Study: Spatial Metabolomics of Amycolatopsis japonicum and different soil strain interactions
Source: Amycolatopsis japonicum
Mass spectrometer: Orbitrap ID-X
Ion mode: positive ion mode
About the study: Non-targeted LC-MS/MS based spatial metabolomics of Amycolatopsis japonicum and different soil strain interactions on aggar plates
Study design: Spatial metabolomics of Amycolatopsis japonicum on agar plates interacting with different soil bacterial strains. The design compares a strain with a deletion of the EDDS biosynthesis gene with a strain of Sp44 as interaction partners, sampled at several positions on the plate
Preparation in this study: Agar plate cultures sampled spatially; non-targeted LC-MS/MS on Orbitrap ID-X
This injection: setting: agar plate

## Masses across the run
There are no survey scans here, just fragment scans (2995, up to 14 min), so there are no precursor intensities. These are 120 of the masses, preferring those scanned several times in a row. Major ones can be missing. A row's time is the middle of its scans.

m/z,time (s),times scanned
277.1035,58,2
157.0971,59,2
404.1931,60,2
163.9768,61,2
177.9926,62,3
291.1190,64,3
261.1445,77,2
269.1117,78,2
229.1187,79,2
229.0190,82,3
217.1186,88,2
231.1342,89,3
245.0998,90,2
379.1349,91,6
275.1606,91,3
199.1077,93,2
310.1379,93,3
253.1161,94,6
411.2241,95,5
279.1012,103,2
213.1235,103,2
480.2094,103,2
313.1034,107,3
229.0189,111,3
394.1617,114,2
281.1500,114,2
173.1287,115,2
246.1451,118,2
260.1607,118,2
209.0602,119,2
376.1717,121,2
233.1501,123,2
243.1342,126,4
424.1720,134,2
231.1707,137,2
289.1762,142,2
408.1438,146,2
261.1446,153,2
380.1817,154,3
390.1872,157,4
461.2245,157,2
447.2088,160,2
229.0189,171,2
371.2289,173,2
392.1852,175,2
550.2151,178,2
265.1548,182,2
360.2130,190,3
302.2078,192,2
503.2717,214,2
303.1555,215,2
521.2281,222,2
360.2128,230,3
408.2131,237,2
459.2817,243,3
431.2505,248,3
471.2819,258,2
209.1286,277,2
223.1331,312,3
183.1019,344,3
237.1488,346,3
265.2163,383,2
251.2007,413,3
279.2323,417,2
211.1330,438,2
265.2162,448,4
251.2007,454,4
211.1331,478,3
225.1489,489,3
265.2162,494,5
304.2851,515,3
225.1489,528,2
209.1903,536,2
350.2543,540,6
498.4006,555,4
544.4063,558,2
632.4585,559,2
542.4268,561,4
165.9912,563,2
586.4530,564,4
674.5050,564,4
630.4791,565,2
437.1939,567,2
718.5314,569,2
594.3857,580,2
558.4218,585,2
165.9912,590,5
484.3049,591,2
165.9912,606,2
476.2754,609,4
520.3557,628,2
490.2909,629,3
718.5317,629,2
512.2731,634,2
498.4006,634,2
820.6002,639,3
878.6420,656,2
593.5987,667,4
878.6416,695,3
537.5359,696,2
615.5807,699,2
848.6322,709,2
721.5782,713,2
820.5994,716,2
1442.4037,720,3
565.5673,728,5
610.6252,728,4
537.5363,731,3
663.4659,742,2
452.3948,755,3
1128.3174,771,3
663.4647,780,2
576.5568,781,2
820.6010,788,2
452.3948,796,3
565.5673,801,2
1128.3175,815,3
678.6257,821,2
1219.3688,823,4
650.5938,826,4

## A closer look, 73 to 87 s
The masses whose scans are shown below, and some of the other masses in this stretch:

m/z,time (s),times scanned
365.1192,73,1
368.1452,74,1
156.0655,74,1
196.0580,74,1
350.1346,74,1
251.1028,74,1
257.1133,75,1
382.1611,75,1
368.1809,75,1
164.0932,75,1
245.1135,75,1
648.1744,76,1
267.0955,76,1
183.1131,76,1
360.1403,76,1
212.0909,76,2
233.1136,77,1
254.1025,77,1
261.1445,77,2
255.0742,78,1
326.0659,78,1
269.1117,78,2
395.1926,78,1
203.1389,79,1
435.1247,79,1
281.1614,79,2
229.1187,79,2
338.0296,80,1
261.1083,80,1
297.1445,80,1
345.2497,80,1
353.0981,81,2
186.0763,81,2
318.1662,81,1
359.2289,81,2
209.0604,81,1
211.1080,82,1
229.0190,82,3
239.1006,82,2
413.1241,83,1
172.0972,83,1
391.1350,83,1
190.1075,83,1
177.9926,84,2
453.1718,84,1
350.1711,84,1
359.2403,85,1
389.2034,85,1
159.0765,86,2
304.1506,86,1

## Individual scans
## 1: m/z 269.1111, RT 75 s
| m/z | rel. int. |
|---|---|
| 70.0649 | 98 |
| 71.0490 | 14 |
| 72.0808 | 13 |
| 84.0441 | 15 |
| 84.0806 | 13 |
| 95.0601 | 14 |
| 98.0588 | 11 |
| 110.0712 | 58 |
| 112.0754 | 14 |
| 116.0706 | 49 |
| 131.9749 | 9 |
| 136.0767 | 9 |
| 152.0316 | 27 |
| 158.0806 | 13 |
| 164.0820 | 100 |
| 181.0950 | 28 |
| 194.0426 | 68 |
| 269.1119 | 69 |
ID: C10H18N2NaO5+; most likely C10H18N2O5 as [M+Na]+. No structure assigned. Class: Carboxylic acids and derivatives. This ion alone may not settle the call.
Peak formulas, by exact mass:
m/z 70.0649 C4H8N+
m/z 71.0490 C4H7O+
m/z 72.0808 C4H10N+
m/z 84.0441 C4H6NO+
m/z 84.0806 C5H10N+
m/z 95.0601 C5H7N2+
m/z 116.0706 C5H10NO2+
m/z 152.0316 C5H7NNaO3+
m/z 158.0806 C7H12NO3+
m/z 181.0950 C7H14N2NaO2+ (C3H4O3 lost)
m/z 194.0426 C7H9NNaO4+ (C3H9NO lost)
m/z 269.1119 precursor

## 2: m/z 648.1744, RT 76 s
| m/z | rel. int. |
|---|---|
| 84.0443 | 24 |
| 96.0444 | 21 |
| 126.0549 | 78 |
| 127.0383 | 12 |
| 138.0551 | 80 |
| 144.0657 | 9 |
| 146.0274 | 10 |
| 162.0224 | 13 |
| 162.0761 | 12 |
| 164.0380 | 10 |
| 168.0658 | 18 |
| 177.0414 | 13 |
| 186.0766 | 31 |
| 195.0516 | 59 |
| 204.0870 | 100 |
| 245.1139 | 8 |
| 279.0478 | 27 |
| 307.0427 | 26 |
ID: Low-mass fragments fit 168.0658 C8H10NO3+, 162.0761 C6H12NO4+, 144.0657 C6H10NO3+, 138.0551 C7H8NO2+, 126.0549 C6H8NO2+, 96.0444 C5H6NO+, 84.0443 C4H6NO+. No formula scored well. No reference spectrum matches.

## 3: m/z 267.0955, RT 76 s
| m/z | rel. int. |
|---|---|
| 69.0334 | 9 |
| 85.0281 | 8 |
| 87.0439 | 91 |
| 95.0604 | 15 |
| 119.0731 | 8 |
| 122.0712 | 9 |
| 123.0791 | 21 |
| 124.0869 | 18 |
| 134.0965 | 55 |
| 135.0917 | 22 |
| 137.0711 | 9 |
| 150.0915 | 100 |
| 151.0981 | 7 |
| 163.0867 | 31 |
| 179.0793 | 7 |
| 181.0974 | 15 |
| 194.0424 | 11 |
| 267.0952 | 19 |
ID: Best ion formula, uncertain: C10H16N2NaO5+. This ion alone may not settle the call.
Peak formulas, by exact mass:
m/z 69.0334 C4H5O+
m/z 85.0281 C4H5O2+
m/z 87.0439 C4H7O2+
m/z 95.0604 C5H7N2+
m/z 134.0965 C9H12N+
m/z 135.0917 C8H11N2+
m/z 137.0711 C7H9N2O+
m/z 150.0915 C9H12NO+
m/z 163.0867 C9H11N2O+
m/z 179.0793 C7H12N2NaO2+ (C3H4O3 lost)
m/z 181.0974 C9H13N2O2+ (CH3NaO3 lost)
m/z 194.0424 C7H9NNaO4+ (C3H7NO lost)
m/z 267.0952 precursor

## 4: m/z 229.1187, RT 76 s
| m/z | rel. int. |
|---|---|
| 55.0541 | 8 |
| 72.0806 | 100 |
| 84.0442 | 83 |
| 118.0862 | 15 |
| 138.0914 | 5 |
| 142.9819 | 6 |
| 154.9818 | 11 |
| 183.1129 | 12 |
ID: The ion is C10H17N2O4+. Class: Carboxylic acids and derivatives.
Ranked candidates for C10H16N2O4 [M+H]+:
Pyroglutamylvaline, CC(C)C(NC(=O)C1CCC(=O)N1)C(=O)O 29%
3-(3,6-dioxo-5-propan-2-ylpiperazin-2-yl)propanoic acid, CC(C)C1NC(=O)C(CCC(=O)O)NC1=O 7%
something else 64%
Peak formulas, by exact mass:
m/z 55.0541 C4H7+
m/z 72.0806 C4H10N+
m/z 84.0442 C4H6NO+
m/z 118.0862 C5H12NO2+
m/z 138.0914 C8H12NO+ (C2H5NO3 lost)
m/z 183.1129 C9H15N2O2+ (CH2O2 lost)

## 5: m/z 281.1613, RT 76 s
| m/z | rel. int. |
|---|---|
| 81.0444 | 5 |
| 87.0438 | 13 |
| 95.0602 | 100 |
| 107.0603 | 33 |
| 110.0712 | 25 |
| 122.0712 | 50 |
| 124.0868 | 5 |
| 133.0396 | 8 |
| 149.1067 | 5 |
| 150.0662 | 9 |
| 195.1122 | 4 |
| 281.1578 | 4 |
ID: C13H21N4O3+; most likely C13H20N4O3 as [M+H]+. No structure assigned. Class: Carboxylic acids and derivatives.
Peak formulas, by exact mass:
m/z 81.0444 C4H5N2+
m/z 87.0438 C4H7O2+
m/z 95.0602 C5H7N2+
m/z 107.0603 C6H7N2+
m/z 110.0712 C5H8N3+
m/z 122.0712 C6H8N3+
m/z 124.0868 C6H10N3+
m/z 133.0396 C7H5N2O+
m/z 149.1067 C9H13N2+
m/z 150.0662 C7H8N3O+
m/z 195.1122 C10H15N2O2+ (C3H6N2O lost)
m/z 281.1578 precursor

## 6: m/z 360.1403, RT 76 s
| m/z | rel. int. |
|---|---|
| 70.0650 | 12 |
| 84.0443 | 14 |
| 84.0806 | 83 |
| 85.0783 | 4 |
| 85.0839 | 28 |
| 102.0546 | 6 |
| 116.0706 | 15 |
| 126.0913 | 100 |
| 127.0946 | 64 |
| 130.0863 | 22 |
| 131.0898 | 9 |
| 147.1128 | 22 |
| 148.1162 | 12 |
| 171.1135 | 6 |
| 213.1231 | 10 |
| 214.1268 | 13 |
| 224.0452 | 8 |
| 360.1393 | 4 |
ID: Low-mass fragments fit 147.1128 C6H15N2O2+, 130.0863 C6H12NO2+, 126.0913 C7H12NO+, 116.0706 C5H10NO2+, 102.0546 C4H8NO2+, 84.0806 C5H10N+, 84.0443 C4H6NO+, 70.0650 C4H8N+. No formula scored well. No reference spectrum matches.

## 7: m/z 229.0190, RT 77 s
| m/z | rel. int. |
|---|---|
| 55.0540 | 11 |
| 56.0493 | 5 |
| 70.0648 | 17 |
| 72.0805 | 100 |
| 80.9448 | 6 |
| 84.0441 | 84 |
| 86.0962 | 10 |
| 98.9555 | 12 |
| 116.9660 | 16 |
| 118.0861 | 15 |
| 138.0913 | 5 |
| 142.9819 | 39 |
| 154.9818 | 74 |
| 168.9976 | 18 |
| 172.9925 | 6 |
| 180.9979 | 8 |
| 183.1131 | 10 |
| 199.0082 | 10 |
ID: Neutral losses: CH2O to 199.0082, C2H4O2 to 168.9976. No formula scored well. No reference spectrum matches.

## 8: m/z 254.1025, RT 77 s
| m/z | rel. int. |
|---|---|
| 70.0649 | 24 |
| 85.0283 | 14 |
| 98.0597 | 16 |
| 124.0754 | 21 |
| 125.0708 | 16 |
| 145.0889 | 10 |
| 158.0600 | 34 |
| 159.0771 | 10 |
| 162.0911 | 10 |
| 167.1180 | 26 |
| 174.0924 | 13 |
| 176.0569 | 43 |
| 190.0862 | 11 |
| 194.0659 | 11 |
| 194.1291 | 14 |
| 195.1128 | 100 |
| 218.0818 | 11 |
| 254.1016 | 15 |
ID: Best ion formula, uncertain: C12H16NO5+. This scan alone may not settle the call.

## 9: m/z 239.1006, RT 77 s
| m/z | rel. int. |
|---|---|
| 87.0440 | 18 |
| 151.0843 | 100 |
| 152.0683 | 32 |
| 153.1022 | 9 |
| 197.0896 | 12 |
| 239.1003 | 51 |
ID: [M+Na]+ of C9H16N2O4, probably 2,5-Bis(acetylamino)pentanoic acid, CC(=O)NCCCC(NC(C)=O)C(=O)O. Class: Carboxylic acids and derivatives.
Ranked candidates for C9H16N2O4 [M+Na]+:
2,5-Bis(acetylamino)pentanoic acid, CC(=O)NCCCC(NC(C)=O)C(=O)O 72%
something else 28%
Peak formulas, by exact mass:
m/z 87.0440 C4H7O2+
m/z 151.0843 C6H12N2NaO+ (C3H4O3 lost)
m/z 152.0683 C6H11NNaO2+ (C3H5NO2 lost)
m/z 153.1022 C8H13N2O+ (CH3NaO3 lost)
m/z 197.0896 C7H14N2NaO3+ (C2H2O lost)
m/z 239.1003 precursor

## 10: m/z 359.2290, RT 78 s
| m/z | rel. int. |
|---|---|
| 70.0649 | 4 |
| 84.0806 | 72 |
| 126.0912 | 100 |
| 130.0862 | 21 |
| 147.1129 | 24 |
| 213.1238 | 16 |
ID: C16H31N4O5+; most likely C16H30N4O5 as [M+H]+. No structure assigned.
Ranked candidates for C16H30N4O5 [M+H]+:
CC(=O)NCCCCC(NC(C)=O)C(=O)NCCCCC(N)C(=O)O (in silico) 15%
CC(=O)NCCCCC(NC(C)=O)C(=O)NC(CCCCN)C(=O)O (in silico) 7%
something else 78%
Peak formulas, by exact mass:
m/z 70.0649 C4H8N+
m/z 84.0806 C5H10N+
m/z 126.0912 C7H12NO+
m/z 130.0862 C6H12NO2+
m/z 147.1129 C6H15N2O2+
m/z 213.1238 C10H17N2O3+

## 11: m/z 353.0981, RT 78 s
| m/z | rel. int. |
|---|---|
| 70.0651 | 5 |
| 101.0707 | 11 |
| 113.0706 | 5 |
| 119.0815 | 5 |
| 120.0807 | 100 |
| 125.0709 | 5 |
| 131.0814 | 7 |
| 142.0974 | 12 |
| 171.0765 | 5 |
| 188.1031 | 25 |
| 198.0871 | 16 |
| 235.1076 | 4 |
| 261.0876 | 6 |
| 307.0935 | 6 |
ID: Best ion formula, uncertain: C15H17N2O8+. This scan alone may not settle the call.
Peak formulas, by exact mass:
m/z 70.0651 C4H8N+
m/z 101.0707 C4H9N2O+
m/z 113.0706 C5H9N2O+
m/z 119.0815 C4H11N2O2+
m/z 120.0807 C8H10N+
m/z 125.0709 C6H9N2O+
m/z 131.0814 C5H11N2O2+
m/z 171.0765 C7H11N2O3+
m/z 235.1076 C12H15N2O3+
m/z 261.0876 C13H13N2O4+ (C2H4O4 lost)

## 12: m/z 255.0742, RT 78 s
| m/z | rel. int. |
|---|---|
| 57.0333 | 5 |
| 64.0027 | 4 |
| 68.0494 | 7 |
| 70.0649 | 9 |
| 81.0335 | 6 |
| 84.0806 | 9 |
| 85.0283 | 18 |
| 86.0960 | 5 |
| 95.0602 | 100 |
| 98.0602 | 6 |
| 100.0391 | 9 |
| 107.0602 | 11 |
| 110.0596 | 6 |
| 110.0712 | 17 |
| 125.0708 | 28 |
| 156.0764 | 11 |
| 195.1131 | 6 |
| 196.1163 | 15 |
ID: Comes out with scan 9, and the two masses fit one molecule, C9H16N2O4, as [M+Na]+ there and [M+K]+ here. The ion is then C9H16KN2O4+.
Peak formulas, by exact mass:
m/z 57.0333 C3H5O+
m/z 68.0494 C4H6N+
m/z 70.0649 C4H8N+
m/z 81.0335 C5H5O+
m/z 84.0806 C5H10N+
m/z 85.0283 C4H5O2+
m/z 86.0960 C5H12N+
m/z 95.0602 C5H7N2+
m/z 98.0602 C5H8NO+
m/z 100.0391 C4H6NO2+
m/z 107.0602 C6H7N2+
m/z 110.0596 C6H8NO+
m/z 125.0708 C6H9N2O+

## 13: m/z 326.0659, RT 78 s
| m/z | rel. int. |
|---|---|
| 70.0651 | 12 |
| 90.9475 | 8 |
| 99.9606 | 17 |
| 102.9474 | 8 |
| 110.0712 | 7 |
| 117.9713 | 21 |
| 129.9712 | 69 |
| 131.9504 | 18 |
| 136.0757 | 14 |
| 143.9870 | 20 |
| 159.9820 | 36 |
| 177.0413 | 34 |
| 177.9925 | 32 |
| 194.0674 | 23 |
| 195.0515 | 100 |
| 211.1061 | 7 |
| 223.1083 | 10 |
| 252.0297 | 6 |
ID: Likely inorganic or metal-containing ion.

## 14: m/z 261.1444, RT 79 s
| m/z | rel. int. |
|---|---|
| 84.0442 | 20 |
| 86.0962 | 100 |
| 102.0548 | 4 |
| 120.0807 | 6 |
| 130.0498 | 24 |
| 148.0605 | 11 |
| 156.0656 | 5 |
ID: [M+H]+ of C11H20N2O5; probably Leu-Glu, CC(C)CC(N)C(=O)NC(CCC(=O)O)C(=O)O or a near isomer.
Peak formulas, by exact mass:
m/z 84.0442 C4H6NO+
m/z 86.0962 C5H12N+
m/z 102.0548 C4H8NO2+
m/z 120.0807 C8H10N+
m/z 130.0498 C5H8NO3+
m/z 148.0605 C5H10NO4+
m/z 156.0656 C7H10NO3+

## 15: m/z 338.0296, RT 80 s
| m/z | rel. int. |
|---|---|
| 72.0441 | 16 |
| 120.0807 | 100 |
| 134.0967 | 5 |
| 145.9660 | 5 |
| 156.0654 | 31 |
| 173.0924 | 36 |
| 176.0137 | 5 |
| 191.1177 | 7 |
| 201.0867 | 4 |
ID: Low-mass fragments fit 156.0654 C7H10NO3+, 134.0967 C9H12N+, 120.0807 C8H10N+, 72.0441 C3H6NO+. No formula scored well. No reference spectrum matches.

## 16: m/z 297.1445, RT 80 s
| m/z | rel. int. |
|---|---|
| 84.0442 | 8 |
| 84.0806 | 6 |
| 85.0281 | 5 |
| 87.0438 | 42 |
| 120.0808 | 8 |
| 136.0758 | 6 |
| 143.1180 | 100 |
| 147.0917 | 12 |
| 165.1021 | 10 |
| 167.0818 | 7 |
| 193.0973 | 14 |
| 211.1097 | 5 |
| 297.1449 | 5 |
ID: Neutral losses: C5H8O4 to 165.1021. Ranked ion formulas (unconfirmed): C14H21N2O5+, score 0.89. Top candidate: [M+H]+ of C14H20N2O5. Under C14H21N2O5+: fragments: 193.0973 C10H13N2O2+, 167.0818 C8H11N2O2+, 165.1021 C9H13N2O+, 147.0917 C9H11N2+, 143.1180 C7H15N2O+, 136.0758 C8H10NO+, 120.0808 C8H10N+, 87.0438 C4H7O2+, 85.0281 C4H5O2+, 84.0806 C5H10N+, 84.0442 C4H6NO+. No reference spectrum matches.

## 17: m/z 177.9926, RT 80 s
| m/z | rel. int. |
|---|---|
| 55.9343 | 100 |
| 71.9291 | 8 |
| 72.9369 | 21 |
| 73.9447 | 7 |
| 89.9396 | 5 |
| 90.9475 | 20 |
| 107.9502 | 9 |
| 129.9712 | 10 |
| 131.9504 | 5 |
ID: Likely inorganic or metal-containing ion.

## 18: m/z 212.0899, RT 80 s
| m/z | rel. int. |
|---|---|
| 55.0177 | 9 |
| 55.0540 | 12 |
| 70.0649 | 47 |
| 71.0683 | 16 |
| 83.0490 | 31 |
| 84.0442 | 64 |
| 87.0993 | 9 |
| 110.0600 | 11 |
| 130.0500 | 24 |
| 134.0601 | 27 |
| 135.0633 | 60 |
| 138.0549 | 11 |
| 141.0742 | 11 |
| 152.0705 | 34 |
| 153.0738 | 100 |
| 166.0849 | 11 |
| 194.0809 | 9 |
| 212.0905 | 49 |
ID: The ion is C8H15NNaO4+. This ion alone may not settle the call.
Peak formulas, by exact mass:
m/z 55.0177 C3H3O+
m/z 55.0540 C4H7+
m/z 70.0649 C4H8N+
m/z 83.0490 C5H7O+
m/z 84.0442 C4H6NO+
m/z 110.0600 C6H8NO+
m/z 130.0500 C5H8NO3+ (C3H7NaO lost)
m/z 134.0601 C8H8NO+
m/z 138.0549 C7H8NO2+
m/z 152.0705 C8H10NO2+
m/z 212.0905 precursor

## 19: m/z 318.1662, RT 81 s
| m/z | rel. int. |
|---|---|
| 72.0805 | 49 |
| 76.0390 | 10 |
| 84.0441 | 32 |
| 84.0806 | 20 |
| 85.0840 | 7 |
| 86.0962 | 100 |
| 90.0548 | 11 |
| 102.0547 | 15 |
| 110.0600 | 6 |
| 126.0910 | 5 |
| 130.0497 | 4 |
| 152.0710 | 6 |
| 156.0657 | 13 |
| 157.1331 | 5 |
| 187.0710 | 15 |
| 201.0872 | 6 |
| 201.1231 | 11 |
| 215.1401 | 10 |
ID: C13H24N3O6+; most likely C13H23N3O6 as [M+H]+. No structure assigned.
Peak formulas, by exact mass:
m/z 72.0805 C4H10N+
m/z 76.0390 C2H6NO2+
m/z 84.0441 C4H6NO+
m/z 84.0806 C5H10N+
m/z 86.0962 C5H12N+
m/z 90.0548 C3H8NO2+
m/z 102.0547 C4H8NO2+
m/z 110.0600 C6H8NO+
m/z 126.0910 C7H12NO+
m/z 130.0497 C5H8NO3+
m/z 152.0710 C8H10NO2+
m/z 156.0657 C7H10NO3+
m/z 157.1331 C8H17N2O+
m/z 187.0710 C7H11N2O4+
m/z 201.0872 C8H13N2O4+
m/z 201.1231 C9H17N2O3+

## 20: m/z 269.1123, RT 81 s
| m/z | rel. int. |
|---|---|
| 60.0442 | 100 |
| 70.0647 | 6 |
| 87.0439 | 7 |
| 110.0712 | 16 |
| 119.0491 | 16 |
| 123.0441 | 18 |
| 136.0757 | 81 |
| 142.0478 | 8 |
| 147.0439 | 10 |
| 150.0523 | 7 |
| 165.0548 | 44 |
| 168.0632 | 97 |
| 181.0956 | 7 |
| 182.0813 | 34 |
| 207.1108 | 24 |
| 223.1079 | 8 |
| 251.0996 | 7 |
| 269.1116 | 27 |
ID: [M+H]+ of C12H16N2O5; a weak lead is Ser-Tyr, NC(CO)C(=O)NC(Cc1ccc(O)cc1)C(=O)O or something close to it.
Ranked candidates for C12H16N2O5 [M+H]+:
Ser-Tyr, NC(CO)C(=O)NC(Cc1ccc(O)cc1)C(=O)O 10%
something else 90%
Peak formulas, by exact mass:
m/z 60.0442 C2H6NO+
m/z 70.0647 C4H8N+
m/z 87.0439 C4H7O2+
m/z 119.0491 C8H7O+
m/z 123.0441 C7H7O2+
m/z 136.0757 C8H10NO+
m/z 147.0439 C9H7O2+
m/z 165.0548 C9H9O3+
m/z 182.0813 C9H12NO3+ (C3H5NO2 lost)
m/z 223.1079 C11H15N2O3+ (CH2O2 lost)
m/z 269.1116 precursor

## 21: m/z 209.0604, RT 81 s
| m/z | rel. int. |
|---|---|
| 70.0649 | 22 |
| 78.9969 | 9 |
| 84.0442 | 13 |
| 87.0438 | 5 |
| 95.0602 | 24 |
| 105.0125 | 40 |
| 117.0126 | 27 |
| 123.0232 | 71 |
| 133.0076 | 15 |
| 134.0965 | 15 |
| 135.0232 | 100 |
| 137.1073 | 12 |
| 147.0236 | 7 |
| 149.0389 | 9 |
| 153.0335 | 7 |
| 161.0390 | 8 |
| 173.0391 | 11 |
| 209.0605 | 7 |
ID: Neutral losses: 2 H2O to 173.0391. Low-mass fragments fit 134.0965 C9H12N+, 95.0602 C5H7N2+, 87.0438 C4H7O2+, 84.0442 C4H6NO+, 70.0649 C4H8N+. No formula scored well. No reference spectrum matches.

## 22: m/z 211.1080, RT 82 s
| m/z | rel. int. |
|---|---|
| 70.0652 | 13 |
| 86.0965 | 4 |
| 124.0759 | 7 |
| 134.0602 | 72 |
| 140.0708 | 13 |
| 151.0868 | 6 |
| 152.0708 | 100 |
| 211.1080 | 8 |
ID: [M+H]+ of C10H14N2O3; best candidate, uncertain: CC(=O)NCc1c(CO)cnc(C)c1O.
Ranked candidates for C10H14N2O3 [M+H]+:
CC(=O)NCc1c(CO)cnc(C)c1O 60%
CC(=O)NCc1c(C)cc(C)n(O)c1=O 4%
something else 36%
Peak formulas, by exact mass:
m/z 70.0652 C4H8N+
m/z 86.0965 C5H12N+
m/z 124.0759 C7H10NO+ (C3H5NO2 lost)
m/z 134.0602 C8H8NO+ (C2H7NO2 lost)
m/z 140.0708 C7H10NO2+ (C3H5NO lost)
m/z 151.0868 C8H11N2O+ (C2H4O2 lost)
m/z 152.0708 C8H10NO2+ (C2H5NO lost)
m/z 211.1080 precursor

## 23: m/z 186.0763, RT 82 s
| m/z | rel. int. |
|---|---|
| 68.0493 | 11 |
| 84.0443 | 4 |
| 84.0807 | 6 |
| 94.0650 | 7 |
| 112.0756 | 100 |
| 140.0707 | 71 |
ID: The ion is C8H12NO4+.
Peak formulas, by exact mass:
m/z 68.0493 C4H6N+
m/z 84.0443 C4H6NO+
m/z 84.0807 C5H10N+
m/z 94.0650 C6H8N+ (C2H4O4 lost)
m/z 112.0756 C6H10NO+ (C2H2O3 lost)
m/z 140.0707 C7H10NO2+ (CH2O2 lost)

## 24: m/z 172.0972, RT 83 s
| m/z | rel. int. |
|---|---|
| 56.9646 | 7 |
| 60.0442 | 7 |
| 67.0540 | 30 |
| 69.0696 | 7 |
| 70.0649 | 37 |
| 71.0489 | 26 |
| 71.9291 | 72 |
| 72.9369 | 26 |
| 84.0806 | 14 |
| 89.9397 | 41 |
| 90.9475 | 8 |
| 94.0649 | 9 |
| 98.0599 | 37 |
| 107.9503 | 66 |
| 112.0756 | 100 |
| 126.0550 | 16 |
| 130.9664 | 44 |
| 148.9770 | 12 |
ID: The ion is C8H14NO3+. Some main peaks are unassigned, so the spectrum may be mixed.

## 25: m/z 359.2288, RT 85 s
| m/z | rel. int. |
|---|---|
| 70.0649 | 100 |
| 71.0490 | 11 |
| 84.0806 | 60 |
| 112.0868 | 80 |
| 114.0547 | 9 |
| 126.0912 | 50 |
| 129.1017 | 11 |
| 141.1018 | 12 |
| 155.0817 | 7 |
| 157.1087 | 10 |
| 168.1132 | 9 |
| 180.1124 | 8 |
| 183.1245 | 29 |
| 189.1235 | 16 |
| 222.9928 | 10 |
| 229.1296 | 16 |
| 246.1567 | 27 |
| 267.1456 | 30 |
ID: C16H31N4O5+; most likely C16H30N4O5 as [M+H]+. No structure assigned. This scan alone may not settle the call.
Peak formulas, by exact mass:
m/z 70.0649 C4H8N+
m/z 71.0490 C4H7O+
m/z 84.0806 C5H10N+
m/z 112.0868 C5H10N3+
m/z 114.0547 C5H8NO2+
m/z 126.0912 C7H12NO+
m/z 129.1017 C6H13N2O+
m/z 141.1018 C7H13N2O+
m/z 155.0817 C7H11N2O2+
m/z 157.1087 C6H13N4O+
m/z 168.1132 C8H14N3O+
m/z 180.1124 C9H14N3O+
m/z 183.1245 C8H15N4O+
m/z 189.1235 C8H17N2O3+
m/z 229.1296 C9H17N4O3+
m/z 267.1456 C14H21NO4+•

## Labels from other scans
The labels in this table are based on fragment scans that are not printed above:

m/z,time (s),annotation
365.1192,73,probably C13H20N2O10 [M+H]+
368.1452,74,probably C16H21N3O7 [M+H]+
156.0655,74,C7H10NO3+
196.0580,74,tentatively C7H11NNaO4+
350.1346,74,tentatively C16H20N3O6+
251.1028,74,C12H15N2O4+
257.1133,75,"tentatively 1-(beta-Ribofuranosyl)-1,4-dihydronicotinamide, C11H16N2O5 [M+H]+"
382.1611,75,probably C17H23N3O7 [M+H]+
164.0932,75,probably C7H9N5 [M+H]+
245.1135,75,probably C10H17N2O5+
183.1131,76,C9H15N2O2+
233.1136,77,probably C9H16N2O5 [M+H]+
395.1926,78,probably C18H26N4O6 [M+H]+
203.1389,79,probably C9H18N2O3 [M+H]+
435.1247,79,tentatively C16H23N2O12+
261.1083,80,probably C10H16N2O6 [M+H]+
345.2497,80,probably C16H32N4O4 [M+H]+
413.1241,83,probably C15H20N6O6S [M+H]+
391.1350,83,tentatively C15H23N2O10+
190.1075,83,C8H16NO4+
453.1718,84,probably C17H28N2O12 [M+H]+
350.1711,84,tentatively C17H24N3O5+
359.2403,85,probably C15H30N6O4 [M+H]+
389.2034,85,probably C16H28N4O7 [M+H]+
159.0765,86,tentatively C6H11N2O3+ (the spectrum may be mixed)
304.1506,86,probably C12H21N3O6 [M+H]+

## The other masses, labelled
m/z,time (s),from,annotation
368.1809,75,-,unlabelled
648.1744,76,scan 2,unlabelled
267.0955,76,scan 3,tentatively C10H16N2NaO5+
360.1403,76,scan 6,unlabelled
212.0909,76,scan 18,probably C8H15NNaO4+
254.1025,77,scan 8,tentatively C12H16NO5+
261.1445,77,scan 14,"likely Leu-Glu or an isomer, C11H20N2O5 [M+H]+"
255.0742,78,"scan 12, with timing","probably [M+K]+ of the molecule that gives 239.1006 (likely 2,5-Bis(acetylamino)pentanoic acid)"
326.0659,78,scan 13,probably an inorganic or metal-containing ion
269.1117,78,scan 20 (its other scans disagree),"tentatively Ser-Tyr or an isomer, C12H16N2O5 [M+H]+"
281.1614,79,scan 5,probably C13H20N4O3 [M+H]+
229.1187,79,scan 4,C10H17N2O4+
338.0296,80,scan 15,unlabelled
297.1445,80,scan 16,unlabelled
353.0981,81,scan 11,tentatively C15H17N2O8+
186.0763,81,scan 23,C8H12NO4+
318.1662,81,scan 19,probably C13H23N3O6 [M+H]+
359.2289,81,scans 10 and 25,probably C16H30N4O5 [M+H]+
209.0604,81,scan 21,unlabelled
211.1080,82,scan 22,"tentatively CC(=O)NCc1c(CO)cnc(C)c1O, C10H14N2O3 [M+H]+"
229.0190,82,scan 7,unlabelled
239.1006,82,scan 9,"likely 2,5-Bis(acetylamino)pentanoic acid, C9H16N2O4 [M+Na]+"
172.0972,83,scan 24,probably C8H14NO3+ (the spectrum may be mixed)
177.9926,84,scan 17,probably an inorganic or metal-containing ion

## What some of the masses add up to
- At 82 s, 2 masses probably come from one molecule, likely 2,5-Bis(acetylamino)pentanoic acid (C9H16N2O4): 239.1006 [M+Na]+ and 255.0742 [M+K]+.